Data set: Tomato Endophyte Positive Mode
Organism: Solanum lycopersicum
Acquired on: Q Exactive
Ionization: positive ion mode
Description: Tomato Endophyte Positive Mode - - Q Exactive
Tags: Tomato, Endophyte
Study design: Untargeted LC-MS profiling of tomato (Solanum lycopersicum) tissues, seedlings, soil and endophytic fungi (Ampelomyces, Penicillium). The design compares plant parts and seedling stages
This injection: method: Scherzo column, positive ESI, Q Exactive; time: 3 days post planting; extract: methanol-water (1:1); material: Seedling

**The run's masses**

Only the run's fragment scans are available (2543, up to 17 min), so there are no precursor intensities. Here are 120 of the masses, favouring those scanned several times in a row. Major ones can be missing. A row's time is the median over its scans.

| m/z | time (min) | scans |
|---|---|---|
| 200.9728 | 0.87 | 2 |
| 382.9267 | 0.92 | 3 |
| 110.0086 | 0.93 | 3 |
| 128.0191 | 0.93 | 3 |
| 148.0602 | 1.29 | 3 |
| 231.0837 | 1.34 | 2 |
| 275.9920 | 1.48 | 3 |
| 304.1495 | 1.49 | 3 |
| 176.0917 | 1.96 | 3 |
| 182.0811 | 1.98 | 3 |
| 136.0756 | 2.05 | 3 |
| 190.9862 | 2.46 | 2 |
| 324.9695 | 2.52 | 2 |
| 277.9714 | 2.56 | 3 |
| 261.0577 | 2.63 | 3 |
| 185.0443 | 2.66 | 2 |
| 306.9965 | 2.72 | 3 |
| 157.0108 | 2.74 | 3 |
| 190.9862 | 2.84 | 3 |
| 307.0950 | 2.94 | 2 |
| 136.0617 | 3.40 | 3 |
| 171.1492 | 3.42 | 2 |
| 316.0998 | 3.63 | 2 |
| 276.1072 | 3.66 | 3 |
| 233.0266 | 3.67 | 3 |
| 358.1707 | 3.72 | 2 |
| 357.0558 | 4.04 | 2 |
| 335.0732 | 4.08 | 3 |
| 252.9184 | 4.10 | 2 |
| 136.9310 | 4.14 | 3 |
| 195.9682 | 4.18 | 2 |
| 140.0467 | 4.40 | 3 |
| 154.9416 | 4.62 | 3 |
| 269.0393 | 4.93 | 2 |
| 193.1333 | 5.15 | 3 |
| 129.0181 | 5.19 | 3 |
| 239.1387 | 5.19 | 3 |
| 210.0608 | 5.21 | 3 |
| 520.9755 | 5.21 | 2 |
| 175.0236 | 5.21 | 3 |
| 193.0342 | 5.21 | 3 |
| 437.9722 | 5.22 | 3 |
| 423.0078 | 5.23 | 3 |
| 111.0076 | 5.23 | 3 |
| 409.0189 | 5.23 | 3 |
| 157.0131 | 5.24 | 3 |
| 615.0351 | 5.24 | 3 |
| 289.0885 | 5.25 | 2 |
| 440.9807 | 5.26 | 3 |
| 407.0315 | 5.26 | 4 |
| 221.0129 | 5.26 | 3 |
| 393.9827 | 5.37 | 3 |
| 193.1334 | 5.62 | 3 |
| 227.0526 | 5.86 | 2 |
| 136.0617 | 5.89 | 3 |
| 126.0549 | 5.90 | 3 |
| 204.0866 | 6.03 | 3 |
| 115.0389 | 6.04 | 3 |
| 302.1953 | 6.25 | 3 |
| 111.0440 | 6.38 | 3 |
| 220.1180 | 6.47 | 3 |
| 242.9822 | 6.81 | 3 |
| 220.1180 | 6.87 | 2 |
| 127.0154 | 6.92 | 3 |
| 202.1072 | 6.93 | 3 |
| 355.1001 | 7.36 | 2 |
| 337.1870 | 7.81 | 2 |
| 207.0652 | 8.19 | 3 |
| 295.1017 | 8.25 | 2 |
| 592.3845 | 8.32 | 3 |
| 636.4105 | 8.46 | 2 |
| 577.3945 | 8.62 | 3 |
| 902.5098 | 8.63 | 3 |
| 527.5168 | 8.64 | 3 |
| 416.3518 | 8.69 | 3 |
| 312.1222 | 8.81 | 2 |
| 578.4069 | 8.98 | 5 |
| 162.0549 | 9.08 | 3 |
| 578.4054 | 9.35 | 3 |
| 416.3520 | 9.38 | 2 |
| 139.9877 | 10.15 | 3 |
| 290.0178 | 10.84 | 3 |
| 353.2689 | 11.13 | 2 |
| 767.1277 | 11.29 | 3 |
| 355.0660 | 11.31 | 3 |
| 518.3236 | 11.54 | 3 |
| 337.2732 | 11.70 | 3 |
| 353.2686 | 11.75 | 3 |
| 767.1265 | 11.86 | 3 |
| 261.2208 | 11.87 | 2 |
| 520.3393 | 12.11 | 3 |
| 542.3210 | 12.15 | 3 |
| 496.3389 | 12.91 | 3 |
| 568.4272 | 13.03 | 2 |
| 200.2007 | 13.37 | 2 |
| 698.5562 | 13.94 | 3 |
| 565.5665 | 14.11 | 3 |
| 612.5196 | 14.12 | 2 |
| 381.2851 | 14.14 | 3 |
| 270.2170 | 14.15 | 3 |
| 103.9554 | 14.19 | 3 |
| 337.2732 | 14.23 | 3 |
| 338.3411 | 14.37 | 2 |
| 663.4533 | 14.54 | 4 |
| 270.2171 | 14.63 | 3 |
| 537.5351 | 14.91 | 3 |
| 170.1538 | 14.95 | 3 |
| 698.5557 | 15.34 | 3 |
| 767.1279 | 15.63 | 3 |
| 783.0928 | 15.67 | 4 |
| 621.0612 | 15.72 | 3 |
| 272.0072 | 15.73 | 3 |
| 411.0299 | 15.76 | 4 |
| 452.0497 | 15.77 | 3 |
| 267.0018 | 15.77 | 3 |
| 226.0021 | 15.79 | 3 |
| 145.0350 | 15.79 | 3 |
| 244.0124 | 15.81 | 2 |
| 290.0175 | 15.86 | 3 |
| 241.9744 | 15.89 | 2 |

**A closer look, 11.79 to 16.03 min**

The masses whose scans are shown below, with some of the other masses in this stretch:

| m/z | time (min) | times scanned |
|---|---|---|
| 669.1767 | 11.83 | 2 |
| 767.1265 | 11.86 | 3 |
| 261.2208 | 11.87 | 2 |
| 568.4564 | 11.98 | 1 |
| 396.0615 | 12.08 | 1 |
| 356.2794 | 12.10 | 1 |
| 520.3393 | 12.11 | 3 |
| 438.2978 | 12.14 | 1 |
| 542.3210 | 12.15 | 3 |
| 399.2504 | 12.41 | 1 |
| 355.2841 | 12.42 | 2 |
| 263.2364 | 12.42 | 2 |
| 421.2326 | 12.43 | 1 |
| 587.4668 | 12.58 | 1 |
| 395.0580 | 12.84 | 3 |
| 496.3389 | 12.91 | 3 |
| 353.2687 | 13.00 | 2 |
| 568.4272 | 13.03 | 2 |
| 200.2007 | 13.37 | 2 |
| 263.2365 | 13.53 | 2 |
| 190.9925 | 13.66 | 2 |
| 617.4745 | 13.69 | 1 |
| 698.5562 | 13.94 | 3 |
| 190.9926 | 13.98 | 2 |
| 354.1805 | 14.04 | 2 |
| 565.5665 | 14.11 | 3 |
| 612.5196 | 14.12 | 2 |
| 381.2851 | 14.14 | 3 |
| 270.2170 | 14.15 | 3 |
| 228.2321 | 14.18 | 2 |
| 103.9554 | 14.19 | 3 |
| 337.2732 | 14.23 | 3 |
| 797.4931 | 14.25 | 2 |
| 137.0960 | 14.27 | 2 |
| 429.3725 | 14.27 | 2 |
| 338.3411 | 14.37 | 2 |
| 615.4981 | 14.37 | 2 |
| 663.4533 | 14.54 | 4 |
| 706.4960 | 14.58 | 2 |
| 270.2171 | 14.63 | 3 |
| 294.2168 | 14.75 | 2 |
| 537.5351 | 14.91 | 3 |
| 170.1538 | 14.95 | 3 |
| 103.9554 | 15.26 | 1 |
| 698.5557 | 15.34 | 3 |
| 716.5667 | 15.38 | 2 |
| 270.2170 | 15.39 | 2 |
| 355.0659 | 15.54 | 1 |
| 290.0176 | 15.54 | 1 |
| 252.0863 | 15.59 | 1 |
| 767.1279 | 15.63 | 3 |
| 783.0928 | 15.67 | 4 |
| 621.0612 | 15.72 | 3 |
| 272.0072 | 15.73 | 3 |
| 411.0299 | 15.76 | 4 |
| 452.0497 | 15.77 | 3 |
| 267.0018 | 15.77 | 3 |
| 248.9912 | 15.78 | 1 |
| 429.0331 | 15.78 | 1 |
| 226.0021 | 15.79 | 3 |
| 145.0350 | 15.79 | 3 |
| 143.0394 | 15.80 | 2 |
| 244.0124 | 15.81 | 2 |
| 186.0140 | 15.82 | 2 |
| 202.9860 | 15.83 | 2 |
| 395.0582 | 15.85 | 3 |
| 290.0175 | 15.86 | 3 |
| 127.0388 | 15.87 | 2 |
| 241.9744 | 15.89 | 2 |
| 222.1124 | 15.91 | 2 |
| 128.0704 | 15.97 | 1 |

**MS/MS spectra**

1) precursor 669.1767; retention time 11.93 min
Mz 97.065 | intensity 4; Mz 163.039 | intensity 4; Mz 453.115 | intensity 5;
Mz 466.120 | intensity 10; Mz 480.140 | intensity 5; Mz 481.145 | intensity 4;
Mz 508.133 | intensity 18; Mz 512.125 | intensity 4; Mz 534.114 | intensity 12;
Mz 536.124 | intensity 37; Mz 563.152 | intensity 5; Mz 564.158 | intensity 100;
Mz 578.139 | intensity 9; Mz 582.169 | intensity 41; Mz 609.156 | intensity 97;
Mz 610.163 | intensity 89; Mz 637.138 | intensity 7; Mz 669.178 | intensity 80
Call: Neutral losses: C2H4O2 to 609.156. Candidate ion formulas, none certain: C28H33N2O17+, score 0.19.

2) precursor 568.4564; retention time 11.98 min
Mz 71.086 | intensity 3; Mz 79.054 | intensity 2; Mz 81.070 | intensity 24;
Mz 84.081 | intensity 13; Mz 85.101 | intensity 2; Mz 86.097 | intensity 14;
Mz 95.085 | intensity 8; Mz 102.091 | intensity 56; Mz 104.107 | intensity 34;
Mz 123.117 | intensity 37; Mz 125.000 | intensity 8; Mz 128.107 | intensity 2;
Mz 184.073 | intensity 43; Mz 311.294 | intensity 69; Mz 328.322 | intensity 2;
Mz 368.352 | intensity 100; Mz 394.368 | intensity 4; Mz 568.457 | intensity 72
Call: Candidate ion formulas, none certain: C33H62NO6+, score 0.89. Assuming C33H62NO6+: peaks explained: 368.352 C23H46NO2+, 311.294 C20H39O2+, 123.117 C9H15+, 95.085 C7H11+, 81.070 C6H9+.

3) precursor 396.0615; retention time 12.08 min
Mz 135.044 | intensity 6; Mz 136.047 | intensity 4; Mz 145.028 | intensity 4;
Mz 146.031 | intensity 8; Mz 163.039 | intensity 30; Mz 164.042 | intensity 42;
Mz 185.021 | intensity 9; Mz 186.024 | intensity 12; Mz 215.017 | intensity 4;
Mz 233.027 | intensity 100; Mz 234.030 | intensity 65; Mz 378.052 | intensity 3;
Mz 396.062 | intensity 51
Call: Tentative composition C15H16NaO11+. The selected precursor is its M+1 isotope peak.

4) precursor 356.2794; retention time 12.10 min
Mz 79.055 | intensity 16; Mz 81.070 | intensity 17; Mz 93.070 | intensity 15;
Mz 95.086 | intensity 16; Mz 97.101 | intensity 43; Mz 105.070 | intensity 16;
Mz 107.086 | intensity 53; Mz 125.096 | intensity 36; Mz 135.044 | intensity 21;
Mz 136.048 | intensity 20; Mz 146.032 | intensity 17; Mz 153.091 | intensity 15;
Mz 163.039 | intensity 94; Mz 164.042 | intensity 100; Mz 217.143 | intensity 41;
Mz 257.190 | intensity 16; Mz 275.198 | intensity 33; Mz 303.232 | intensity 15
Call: Tentative composition C20H38NO4+.
Fragment ions: 79.055 C6H7+ | 81.070 C6H9+ | 93.070 C7H9+ | 95.086 C7H11+ | 97.101 C7H13+ | 105.070 C8H9+ | 107.086 C8H11+ | 125.096 C8H13O+ | 135.044 C8H7O2+ | 153.091 C9H13O2+ | 217.143 C11H21O4+ (C9H17N lost) | 257.190 C18H25O+ | 303.232 C20H31O2+ (2 H2O + NH3 lost)

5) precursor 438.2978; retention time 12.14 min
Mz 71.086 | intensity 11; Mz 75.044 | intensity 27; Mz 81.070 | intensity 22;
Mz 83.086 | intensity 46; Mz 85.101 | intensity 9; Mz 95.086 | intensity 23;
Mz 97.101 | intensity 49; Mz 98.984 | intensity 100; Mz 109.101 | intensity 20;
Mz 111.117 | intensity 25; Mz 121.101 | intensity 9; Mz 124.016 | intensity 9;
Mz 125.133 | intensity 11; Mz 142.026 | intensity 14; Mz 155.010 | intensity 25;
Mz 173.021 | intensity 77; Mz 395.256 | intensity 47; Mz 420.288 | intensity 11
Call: Tentatively the lipid LPE O-16:1 (C21H44NO6P, [M+H]+).
Fragment ions: 71.086 C5H11+ | 75.044 C3H7O2+ | 81.070 C6H9+ | 83.086 C6H11+ | 85.101 C6H13+ | 95.086 C7H11+ | 97.101 C7H13+ | 98.984 H4O4P+ | 109.101 C8H13+ | 111.117 C8H15+ | 121.101 C9H13+ | 124.016 C2H7NO3P+ | 125.133 C9H17+ | 142.026 C2H9NO4P+ | 155.010 C3H8O5P+ | 173.021 C3H10O6P+ | 395.256 C19H40O6P+ (C2H5N lost) | 420.288 C21H43NO5P+ (H2O lost)

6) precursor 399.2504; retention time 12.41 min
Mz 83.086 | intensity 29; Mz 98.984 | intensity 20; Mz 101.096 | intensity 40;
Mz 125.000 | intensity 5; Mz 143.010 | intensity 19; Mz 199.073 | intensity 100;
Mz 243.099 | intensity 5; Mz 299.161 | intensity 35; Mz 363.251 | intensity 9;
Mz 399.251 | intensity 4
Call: Level 2: Tri(butoxyethyl)phosphate | C18H39O7P | [M+H]+ | CCCCOCCOP(=O)(OCCOCCCC)OCCOCCCC. Belongs to Organic acids and derivatives > Organic phosphoric acids and derivatives.
Fragment ions: 83.086 C6H11+ | 98.984 H4O4P+ | 101.096 C6H13O+ (*CCOCCCC) | 125.000 C2H6O4P+ | 143.010 C2H8O5P+ | 199.073 C6H16O5P+ | 243.099 C8H20O6P+ (C10H20O lost) | 299.161 C12H28O6P+ (*OP(=O)(OCCOCCCC)OCCOCCCC) | 399.251 precursor

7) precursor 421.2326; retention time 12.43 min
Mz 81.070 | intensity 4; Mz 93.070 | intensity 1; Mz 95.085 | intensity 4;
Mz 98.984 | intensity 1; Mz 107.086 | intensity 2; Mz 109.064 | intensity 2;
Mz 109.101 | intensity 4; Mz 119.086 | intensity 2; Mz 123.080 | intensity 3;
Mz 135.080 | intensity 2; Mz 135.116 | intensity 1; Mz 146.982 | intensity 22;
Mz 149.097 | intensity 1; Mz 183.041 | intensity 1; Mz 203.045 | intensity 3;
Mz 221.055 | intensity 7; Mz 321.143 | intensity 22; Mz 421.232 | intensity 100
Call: Appears at about the same time as scan 6, and the two masses fit one molecule, C18H39O7P, as [M+H]+ there and [M+Na]+ here. Likely Tri(butoxyethyl)phosphate, CCCCOCCOP(=O)(OCCOCCCC)OCCOCCCC (C18H39O7P, [M+Na]+). Class: Organic phosphoric acids and derivatives.
Fragment ions: 81.070 C6H9+ | 93.070 C7H9+ | 95.085 C7H11+ | 107.086 C8H11+ | 109.064 C7H9O+ | 109.101 C8H13+ | 119.086 C9H11+ | 123.080 C8H11O+ | 135.080 C9H11O+ | 135.116 C10H15+ | 146.982 C2H5NaO4P+ | 149.097 C10H13O+ | 203.045 C6H13NaO4P+ | 221.055 C6H15NaO5P+ | 321.143 C12H27NaO6P+ (C6H12O lost) | 421.232 precursor
Ranked candidates for C18H39O7P [M+Na]+: Tri(butoxyethyl)phosphate, CCCCOCCOP(=O)(OCCOCCCC)OCCOCCCC, p=0.84 | tris[2-(2-methylpropoxy)ethyl] phosphate, CC(C)COCCOP(=O)(OCCOCC(C)C)OCCOCC(C)C, p=0.06 | something else, p=0.10

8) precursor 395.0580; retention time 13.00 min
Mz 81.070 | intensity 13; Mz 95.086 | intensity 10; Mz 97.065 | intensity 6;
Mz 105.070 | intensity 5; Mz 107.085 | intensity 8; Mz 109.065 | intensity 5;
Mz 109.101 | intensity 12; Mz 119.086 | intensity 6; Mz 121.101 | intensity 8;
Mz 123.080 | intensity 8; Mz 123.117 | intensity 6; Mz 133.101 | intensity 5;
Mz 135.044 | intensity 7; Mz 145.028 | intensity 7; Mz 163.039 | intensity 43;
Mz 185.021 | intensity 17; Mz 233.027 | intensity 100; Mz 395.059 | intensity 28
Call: Tentatively 2-O-caffeoylglucaric acid, O=C(C=Cc1ccc(O)c(O)c1)OC(C(=O)O)C(O)C(O)C(O)C(=O)O (C15H16O11, [M+Na]+).
Fragment ions: 81.070 C6H9+ | 95.086 C7H11+ | 97.065 C6H9O+ | 105.070 C8H9+ | 107.085 C8H11+ | 109.065 C7H9O+ | 109.101 C8H13+ | 119.086 C9H11+ | 121.101 C9H13+ | 123.080 C8H11O+ | 133.101 C10H13+ | 135.044 C8H7O2+ | 145.028 C9H5O2+ | 163.039 C9H7O3+ | 185.021 C9H6NaO3+ | 233.027 C6H10NaO8+ (C9H6O3 lost) | 395.059 precursor
Ranked candidates for C15H16O11 [M+Na]+: 2-O-caffeoylglucaric acid, O=C(C=Cc1ccc(O)c(O)c1)OC(C(=O)O)C(O)C(O)C(O)C(=O)O, p=0.54 | O=C(C=Cc1ccc(O)c(O)c1)OC(=O)C(O)C(O)C(O)C(O)C(=O)O, p=0.04 | something else, p=0.42

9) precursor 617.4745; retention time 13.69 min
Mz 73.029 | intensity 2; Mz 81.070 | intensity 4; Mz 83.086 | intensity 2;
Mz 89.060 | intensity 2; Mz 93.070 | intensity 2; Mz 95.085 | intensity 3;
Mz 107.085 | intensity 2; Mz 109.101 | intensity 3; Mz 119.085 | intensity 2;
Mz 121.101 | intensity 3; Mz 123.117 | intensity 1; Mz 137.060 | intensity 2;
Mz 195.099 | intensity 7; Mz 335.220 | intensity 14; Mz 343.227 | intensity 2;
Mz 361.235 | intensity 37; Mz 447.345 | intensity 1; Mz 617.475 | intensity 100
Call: Ion C36H66NaO6+, likely [M+Na]+ of C36H66O6; structure open.
Fragment ions: 73.029 C3H5O2+ | 81.070 C6H9+ | 83.086 C6H11+ | 93.070 C7H9+ | 95.085 C7H11+ | 107.085 C8H11+ | 109.101 C8H13+ | 119.085 C9H11+ | 121.101 C9H13+ | 137.060 C8H9O2+ | 195.099 C9H16NaO3+ | 335.220 C18H32NaO4+ | 361.235 C20H34NaO4+ | 617.475 precursor

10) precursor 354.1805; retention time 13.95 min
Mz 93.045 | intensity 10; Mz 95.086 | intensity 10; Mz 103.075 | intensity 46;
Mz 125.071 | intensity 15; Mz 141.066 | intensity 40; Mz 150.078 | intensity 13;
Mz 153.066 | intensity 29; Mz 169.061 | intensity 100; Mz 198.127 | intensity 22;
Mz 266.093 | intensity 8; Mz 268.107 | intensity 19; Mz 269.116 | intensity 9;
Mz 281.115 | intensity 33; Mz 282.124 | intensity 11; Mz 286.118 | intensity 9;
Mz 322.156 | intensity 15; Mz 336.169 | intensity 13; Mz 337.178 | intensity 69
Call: Ion C20H24N3O3+, likely [M+H]+ of C20H23N3O3; structure open. Class: Indoles and derivatives. This scan alone may not settle the call.
Fragment ions: 93.045 C5H5N2+ | 95.086 C7H11+ | 103.075 C5H11O2+ | 125.071 C6H9N2O+ | 141.066 C6H9N2O2+ | 153.066 C7H9N2O2+ | 169.061 C7H9N2O3+ (C13H15N lost) | 198.127 C14H16N+ (C6H8N2O3 lost) | 266.093 C15H12N3O2+ (C5H12O lost) | 268.107 C15H14N3O2+ (C5H10O lost) | 281.115 C16H15N3O2+• | 282.124 C16H16N3O2+ (C4H8O lost) | 286.118 C15H16N3O3+ (C5H8 lost) | 322.156 C19H20N3O2+ (CH4O lost) | 336.169 C20H22N3O2+ (H2O lost) | 337.178 C20H23N3O2+•
Ranked candidates for C20H23N3O3 [M+H]+: Astepyrazinoxide, COc1nc(C)c(=O)n(O)c1Cc1c[nH]c2c(CC=C(C)C)cccc12, p=0.28 | COc1nc(Cc2c[nH]c3c(CC=C(C)C)cccc23)c(=O)n(O)c1C, p=0.06 | something else, p=0.66

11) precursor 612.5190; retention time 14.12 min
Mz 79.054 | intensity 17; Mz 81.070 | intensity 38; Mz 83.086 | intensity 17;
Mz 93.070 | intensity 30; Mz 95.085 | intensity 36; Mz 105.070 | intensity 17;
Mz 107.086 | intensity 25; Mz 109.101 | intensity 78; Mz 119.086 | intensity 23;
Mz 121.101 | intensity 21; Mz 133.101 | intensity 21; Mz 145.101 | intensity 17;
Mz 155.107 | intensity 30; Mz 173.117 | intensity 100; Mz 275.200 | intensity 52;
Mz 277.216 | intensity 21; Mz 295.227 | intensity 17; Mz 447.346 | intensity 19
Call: Tentative composition C36H70NO6+.
Fragment ions: 79.054 C6H7+ | 81.070 C6H9+ | 83.086 C6H11+ | 93.070 C7H9+ | 95.085 C7H11+ | 105.070 C8H9+ | 107.086 C8H11+ | 109.101 C8H13+ | 119.086 C9H11+ | 121.101 C9H13+ | 133.101 C10H13+ | 145.101 C11H13+ | 155.107 C9H15O2+ | 173.117 C9H17O3+ | 275.200 C18H27O2+ | 277.216 C18H29O2+ | 295.227 C18H31O3+

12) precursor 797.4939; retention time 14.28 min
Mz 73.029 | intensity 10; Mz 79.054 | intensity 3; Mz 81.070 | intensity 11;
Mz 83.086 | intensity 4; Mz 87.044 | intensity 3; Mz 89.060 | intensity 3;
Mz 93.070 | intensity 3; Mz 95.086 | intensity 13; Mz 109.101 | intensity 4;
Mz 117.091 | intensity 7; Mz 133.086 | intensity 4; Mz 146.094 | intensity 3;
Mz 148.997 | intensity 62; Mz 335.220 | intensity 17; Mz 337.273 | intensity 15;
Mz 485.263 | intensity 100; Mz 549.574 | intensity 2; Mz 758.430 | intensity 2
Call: By mass alone: 117.091 C6H13O2+, 95.086 C7H11+, 81.070 C6H9+, 73.029 C3H5O2+.

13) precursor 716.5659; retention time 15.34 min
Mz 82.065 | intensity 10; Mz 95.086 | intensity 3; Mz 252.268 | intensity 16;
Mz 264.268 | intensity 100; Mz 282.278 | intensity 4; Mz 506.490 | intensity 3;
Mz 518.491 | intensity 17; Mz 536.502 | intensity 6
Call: Likely the lipid HexCer 34:1;O3 (C40H77NO9, [M+H]+).
Fragment ions: 82.065 C5H8N+ | 252.268 C17H34N+ | 264.268 C18H34N+ | 518.491 C34H64NO2+ (C6H14O7 lost) | 536.502 C34H66NO3+ (C6H12O6 lost)

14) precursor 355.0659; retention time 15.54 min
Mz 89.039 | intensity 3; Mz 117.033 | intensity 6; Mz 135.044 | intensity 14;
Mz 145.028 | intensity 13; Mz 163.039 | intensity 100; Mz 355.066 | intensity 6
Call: Ion C15H15O10+, likely [M+H]+ of C15H14O10; structure open.
Fragment ions: 117.033 C8H5O+ | 135.044 C8H7O2+ | 145.028 C9H5O2+ | 163.039 C9H7O3+ (C6H8O7 lost) | 355.066 precursor
Ranked candidates: O=C(C=Cc1ccc(O)c(O)c1)OC1C(O)C(=O)OC1C(O)C(=O)O as [M+H]+, p=0.08 | 2-O-caffeoylglucaric acid, O=C(C=Cc1ccc(O)c(O)c1)OC(C(=O)O)C(O)C(O)C(O)C(=O)O as [M+H-H2O]+, p=0.06 | 2-caffeoylisocitric acid, O=C(O)CC(C(=O)O)C(OC(=O)C=Cc1ccc(O)c(O)c1)C(=O)O as [M+H]+, p=0.05 | O=C(O)CC(CC(=O)O)(OC(=O)C=Cc1ccc(O)c(O)c1)C(=O)O as [M+H]+, p=0.04 | something else, p=0.77

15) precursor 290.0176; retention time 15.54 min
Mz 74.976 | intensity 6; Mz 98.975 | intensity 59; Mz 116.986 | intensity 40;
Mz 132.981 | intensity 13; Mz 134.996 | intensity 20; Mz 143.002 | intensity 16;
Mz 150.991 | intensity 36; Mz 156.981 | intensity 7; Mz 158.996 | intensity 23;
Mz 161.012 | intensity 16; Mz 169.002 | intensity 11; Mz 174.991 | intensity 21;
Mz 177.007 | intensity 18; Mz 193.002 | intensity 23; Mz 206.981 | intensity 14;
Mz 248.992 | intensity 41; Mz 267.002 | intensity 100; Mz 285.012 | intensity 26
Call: Likely metal adduct ion.

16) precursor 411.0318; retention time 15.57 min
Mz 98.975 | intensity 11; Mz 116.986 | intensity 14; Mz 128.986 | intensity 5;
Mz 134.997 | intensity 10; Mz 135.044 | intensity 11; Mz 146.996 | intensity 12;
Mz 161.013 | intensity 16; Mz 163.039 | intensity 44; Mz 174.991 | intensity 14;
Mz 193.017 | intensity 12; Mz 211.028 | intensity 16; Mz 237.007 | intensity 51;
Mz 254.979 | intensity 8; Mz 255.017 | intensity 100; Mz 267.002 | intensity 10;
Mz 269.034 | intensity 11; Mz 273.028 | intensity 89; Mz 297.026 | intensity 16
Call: Likely metal adduct ion.

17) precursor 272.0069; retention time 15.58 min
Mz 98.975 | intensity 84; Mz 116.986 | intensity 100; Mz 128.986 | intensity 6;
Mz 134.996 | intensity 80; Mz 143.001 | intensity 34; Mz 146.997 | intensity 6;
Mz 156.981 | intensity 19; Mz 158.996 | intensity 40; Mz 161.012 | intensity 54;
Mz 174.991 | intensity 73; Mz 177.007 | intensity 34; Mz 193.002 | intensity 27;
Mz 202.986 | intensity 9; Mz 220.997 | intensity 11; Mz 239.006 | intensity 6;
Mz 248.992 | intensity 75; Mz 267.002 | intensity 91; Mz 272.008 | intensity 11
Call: Likely metal adduct ion.

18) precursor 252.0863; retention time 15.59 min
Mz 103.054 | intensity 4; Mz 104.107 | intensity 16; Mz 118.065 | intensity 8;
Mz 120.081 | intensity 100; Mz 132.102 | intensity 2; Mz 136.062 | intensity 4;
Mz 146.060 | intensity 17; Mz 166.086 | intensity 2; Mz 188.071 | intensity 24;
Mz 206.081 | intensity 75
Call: Likely n-carboxyacetyl-d-phenylalanine, O=C(O)CC(=O)NC(Cc1ccccc1)C(=O)O (C12H13NO5, [M+H]+). Class: Carboxylic acids and derivatives.
Fragment ions: 118.065 C8H8N+ (C4H6O5 lost) | 120.081 C8H10N+ phenylalanine immonium | 146.060 C9H8NO+ (C3H6O4 lost) | 188.071 C11H10NO2+ (CH2O2 + H2O lost) | 206.081 C11H12NO3+ (CH2O2 lost)
Ranked candidates for C12H13NO5 [M+H]+: n-carboxyacetyl-d-phenylalanine, O=C(O)CC(=O)NC(Cc1ccccc1)C(=O)O, p=0.75 | something else, p=0.25

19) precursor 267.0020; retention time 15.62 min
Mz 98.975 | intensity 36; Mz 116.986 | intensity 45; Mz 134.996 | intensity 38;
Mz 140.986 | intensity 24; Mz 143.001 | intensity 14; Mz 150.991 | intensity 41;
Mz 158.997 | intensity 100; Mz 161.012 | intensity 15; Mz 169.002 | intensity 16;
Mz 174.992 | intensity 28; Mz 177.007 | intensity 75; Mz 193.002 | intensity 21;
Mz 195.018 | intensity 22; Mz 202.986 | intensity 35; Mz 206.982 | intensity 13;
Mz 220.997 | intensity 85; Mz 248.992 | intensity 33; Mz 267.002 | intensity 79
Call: Likely metal adduct ion.

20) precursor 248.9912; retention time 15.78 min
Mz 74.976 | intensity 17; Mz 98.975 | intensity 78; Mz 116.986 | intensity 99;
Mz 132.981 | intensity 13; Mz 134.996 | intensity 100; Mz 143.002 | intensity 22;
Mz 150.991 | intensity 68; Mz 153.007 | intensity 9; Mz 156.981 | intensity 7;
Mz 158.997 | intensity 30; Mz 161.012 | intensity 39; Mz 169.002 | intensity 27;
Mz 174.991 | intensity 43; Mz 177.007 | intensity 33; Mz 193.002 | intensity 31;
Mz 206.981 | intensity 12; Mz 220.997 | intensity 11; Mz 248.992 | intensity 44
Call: Reads as calcium adduct ion (CaC6H9O8+).

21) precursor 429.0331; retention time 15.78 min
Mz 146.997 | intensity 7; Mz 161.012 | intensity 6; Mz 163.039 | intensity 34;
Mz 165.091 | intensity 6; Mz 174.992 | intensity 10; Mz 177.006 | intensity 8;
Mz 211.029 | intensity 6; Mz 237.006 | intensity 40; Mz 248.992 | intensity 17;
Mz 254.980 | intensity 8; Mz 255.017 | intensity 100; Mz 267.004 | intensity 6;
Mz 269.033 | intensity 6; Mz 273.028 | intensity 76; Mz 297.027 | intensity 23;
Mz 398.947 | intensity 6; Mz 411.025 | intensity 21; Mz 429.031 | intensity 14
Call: Likely metal adduct ion.

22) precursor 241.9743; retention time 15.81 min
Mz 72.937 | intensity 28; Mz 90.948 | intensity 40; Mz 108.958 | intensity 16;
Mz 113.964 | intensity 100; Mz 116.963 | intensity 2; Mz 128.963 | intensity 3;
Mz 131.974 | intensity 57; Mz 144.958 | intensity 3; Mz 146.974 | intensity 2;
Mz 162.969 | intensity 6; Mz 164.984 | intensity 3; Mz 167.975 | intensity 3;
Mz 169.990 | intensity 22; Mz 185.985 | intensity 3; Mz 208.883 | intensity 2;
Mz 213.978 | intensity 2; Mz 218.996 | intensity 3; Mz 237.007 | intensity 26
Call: Likely inorganic or metal-containing ion.

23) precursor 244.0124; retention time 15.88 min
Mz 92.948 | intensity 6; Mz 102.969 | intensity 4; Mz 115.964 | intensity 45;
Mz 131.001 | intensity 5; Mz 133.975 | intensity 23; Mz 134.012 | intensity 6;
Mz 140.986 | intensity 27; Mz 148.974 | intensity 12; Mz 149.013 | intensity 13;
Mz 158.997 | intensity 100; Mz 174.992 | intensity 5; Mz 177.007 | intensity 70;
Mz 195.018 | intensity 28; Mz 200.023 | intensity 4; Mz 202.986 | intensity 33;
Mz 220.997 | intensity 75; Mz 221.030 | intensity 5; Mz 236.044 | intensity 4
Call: Likely metal adduct ion.

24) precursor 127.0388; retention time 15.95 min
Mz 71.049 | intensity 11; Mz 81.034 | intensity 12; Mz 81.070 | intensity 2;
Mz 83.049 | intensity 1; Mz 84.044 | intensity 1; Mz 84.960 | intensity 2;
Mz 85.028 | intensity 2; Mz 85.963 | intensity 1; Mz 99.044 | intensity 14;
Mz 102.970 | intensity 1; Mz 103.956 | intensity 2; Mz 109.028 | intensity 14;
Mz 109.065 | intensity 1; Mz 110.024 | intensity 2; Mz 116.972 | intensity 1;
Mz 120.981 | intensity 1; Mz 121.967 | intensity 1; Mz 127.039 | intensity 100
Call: Composition C6H7O3+; not identified further.
Fragment ions: 71.049 C4H7O+ (C2O2 lost) | 81.034 C5H5O+ (CH2O2 lost) | 83.049 C5H7O+ (CO2 lost) | 85.028 C4H5O2+ (C2H2O lost) | 99.044 C5H7O2+ (CO lost) | 109.028 C6H5O2+ (H2O lost) | 127.039 precursor

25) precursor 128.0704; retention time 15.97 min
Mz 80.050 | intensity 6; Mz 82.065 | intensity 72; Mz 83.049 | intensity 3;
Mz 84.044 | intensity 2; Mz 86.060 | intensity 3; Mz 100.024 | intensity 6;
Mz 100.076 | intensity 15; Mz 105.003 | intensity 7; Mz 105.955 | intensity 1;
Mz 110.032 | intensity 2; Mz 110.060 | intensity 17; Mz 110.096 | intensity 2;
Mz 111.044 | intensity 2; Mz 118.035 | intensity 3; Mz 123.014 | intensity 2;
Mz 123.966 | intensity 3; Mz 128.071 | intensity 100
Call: Composition C6H10NO2+; not identified further.
Fragment ions: 80.050 C5H6N+ (CH4O2 lost) | 82.065 C5H8N+ (CH2O2 lost) | 86.060 C4H8NO+ (C2H2O lost) | 100.076 C5H10NO+ (CO lost) | 110.060 C6H8NO+ (H2O lost) | 128.071 precursor

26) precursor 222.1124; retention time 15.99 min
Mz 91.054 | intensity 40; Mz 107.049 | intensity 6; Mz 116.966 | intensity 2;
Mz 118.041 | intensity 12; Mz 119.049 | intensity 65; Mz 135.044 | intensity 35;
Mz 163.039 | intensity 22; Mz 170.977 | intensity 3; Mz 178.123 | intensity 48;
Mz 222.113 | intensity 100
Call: Composition C12H16NO3+; not identified further.
Fragment ions: 91.054 C7H7+ (C5H9NO3 lost) | 107.049 C7H7O+ (C5H9NO2 lost) | 118.041 C8H6O+• | 119.049 C8H7O+ (C4H9NO2 lost) | 135.044 C8H7O2+ (C4H9NO lost) | 163.039 C9H7O3+ (C3H9N lost) | 178.123 C11H16NO+ (CO2 lost) | 222.113 precursor

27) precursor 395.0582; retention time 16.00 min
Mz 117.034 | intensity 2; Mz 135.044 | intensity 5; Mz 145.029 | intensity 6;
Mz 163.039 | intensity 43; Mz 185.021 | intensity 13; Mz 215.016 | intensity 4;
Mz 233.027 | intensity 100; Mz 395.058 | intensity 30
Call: Tentatively 2-O-caffeoylglucaric acid, O=C(C=Cc1ccc(O)c(O)c1)OC(C(=O)O)C(O)C(O)C(O)C(=O)O (C15H16O11, [M+Na]+). Class: Organooxygen compounds.
Fragment ions: 135.044 C8H7O2+ | 145.029 C9H5O2+ | 163.039 C9H7O3+ | 185.021 C9H6NaO3+ | 215.016 C6H8NaO7+ (C9H8O4 lost) | 233.027 C6H10NaO8+ (C9H6O3 lost) | 395.058 precursor
Ranked candidates for C15H16O11 [M+Na]+: 2-O-caffeoylglucaric acid, O=C(C=Cc1ccc(O)c(O)c1)OC(C(=O)O)C(O)C(O)C(O)C(=O)O, p=0.60 | O=C(C=Cc1ccc(O)c(O)c1)OC(=O)C(O)C(O)C(O)C(O)C(=O)O, p=0.04 | something else, p=0.36

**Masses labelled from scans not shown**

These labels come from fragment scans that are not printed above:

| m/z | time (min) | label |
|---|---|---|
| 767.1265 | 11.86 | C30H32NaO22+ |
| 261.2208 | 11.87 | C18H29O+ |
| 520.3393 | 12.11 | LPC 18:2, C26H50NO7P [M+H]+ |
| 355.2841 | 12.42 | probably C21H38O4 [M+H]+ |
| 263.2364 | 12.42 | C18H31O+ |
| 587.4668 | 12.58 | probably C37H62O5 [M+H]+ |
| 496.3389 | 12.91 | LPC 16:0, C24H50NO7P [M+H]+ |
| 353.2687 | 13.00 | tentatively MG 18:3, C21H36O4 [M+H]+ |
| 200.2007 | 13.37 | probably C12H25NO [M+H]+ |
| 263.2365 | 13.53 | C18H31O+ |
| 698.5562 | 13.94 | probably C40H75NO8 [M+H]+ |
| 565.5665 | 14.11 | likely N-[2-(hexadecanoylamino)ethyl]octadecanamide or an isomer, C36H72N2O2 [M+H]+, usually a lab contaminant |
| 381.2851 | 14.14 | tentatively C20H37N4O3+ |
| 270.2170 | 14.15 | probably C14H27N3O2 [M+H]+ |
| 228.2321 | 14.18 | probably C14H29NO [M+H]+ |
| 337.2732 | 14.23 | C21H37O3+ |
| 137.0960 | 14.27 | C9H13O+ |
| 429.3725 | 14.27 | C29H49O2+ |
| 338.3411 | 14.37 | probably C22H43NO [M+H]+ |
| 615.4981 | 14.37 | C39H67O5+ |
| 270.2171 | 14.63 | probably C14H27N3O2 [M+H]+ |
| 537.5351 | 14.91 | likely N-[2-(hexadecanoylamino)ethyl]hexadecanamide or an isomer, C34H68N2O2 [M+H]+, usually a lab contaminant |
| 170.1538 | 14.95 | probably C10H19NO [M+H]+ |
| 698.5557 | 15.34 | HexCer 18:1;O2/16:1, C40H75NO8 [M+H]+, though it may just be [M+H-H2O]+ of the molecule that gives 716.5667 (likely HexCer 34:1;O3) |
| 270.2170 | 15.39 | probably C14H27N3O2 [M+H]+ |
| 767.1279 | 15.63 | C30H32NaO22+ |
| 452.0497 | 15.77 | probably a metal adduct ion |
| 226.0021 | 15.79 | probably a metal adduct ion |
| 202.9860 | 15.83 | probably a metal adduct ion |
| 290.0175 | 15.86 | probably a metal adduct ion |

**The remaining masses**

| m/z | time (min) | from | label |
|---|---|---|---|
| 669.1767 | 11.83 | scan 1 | unknown |
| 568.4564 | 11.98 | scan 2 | unknown |
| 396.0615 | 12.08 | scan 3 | perhaps an isotope peak of C15H16NaO11+ |
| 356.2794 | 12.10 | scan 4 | tentatively C20H38NO4+ |
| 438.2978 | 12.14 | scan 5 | tentatively LPE O-16:1, C21H44NO6P [M+H]+ |
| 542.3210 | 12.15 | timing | probably [M+Na]+ of the molecule that gives 520.3393 (LPC 18:2) |
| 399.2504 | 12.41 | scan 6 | putatively Tri(butoxyethyl)phosphate, C18H39O7P [M+H]+, usually a lab contaminant |
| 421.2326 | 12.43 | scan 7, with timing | probably [M+Na]+ of the molecule that gives 399.2504 (putatively Tri(butoxyethyl)phosphate), usually a lab contaminant |
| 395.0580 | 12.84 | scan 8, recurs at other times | tentatively 2-O-caffeoylglucaric acid, C15H16O11 [M+Na]+ (perhaps background, or a peak's tail) |
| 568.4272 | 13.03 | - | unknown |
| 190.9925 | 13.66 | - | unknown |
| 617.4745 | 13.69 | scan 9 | probably C36H66O6 [M+Na]+ |
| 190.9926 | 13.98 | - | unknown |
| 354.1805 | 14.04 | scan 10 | probably C20H23N3O3 [M+H]+ |
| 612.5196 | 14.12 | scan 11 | tentatively C36H70NO6+ |
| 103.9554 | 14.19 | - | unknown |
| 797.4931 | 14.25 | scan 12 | unknown |
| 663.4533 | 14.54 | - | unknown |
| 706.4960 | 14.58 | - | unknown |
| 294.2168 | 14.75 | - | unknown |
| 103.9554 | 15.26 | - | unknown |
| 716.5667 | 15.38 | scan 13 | likely HexCer 34:1;O3, C40H77NO9 [M+H]+ |
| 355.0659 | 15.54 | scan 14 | probably C15H14O10 [M+H]+ |
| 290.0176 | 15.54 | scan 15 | probably a metal adduct ion |
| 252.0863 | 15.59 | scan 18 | likely n-carboxyacetyl-d-phenylalanine, C12H13NO5 [M+H]+ |
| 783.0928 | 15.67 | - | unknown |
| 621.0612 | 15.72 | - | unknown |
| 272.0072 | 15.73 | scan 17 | probably a metal adduct ion |
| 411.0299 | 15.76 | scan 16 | probably a metal adduct ion |
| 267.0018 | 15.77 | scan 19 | probably a metal adduct ion |
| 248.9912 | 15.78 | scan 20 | probably a calcium adduct ion |
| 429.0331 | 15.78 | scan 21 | probably a metal adduct ion |
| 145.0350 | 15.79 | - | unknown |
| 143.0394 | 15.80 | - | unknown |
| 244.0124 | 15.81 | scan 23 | probably a metal adduct ion |
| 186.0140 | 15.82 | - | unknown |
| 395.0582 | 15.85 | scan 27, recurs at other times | tentatively 2-O-caffeoylglucaric acid, C15H16O11 [M+Na]+ (perhaps background, or a peak's tail) |
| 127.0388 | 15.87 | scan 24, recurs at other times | C6H7O3+ (perhaps background, or a peak's tail) |
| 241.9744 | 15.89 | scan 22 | probably an inorganic or metal-containing ion |
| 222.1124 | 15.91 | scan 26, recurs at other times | C12H16NO3+ (perhaps background, or a peak's tail) |
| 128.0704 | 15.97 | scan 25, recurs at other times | C6H10NO2+ (perhaps background, or a peak's tail) |

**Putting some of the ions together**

- At 12.11 min, 2 masses probably come from one molecule, LPC 18:2 (C26H50NO7P): 520.3393 [M+H]+ and 542.3210 [M+Na]+.
- At 12.41 min, 2 masses probably come from one molecule, putatively Tri(butoxyethyl)phosphate (C18H39O7P), usually a lab contaminant: 399.2504 [M+H]+ and 421.2326 [M+Na]+.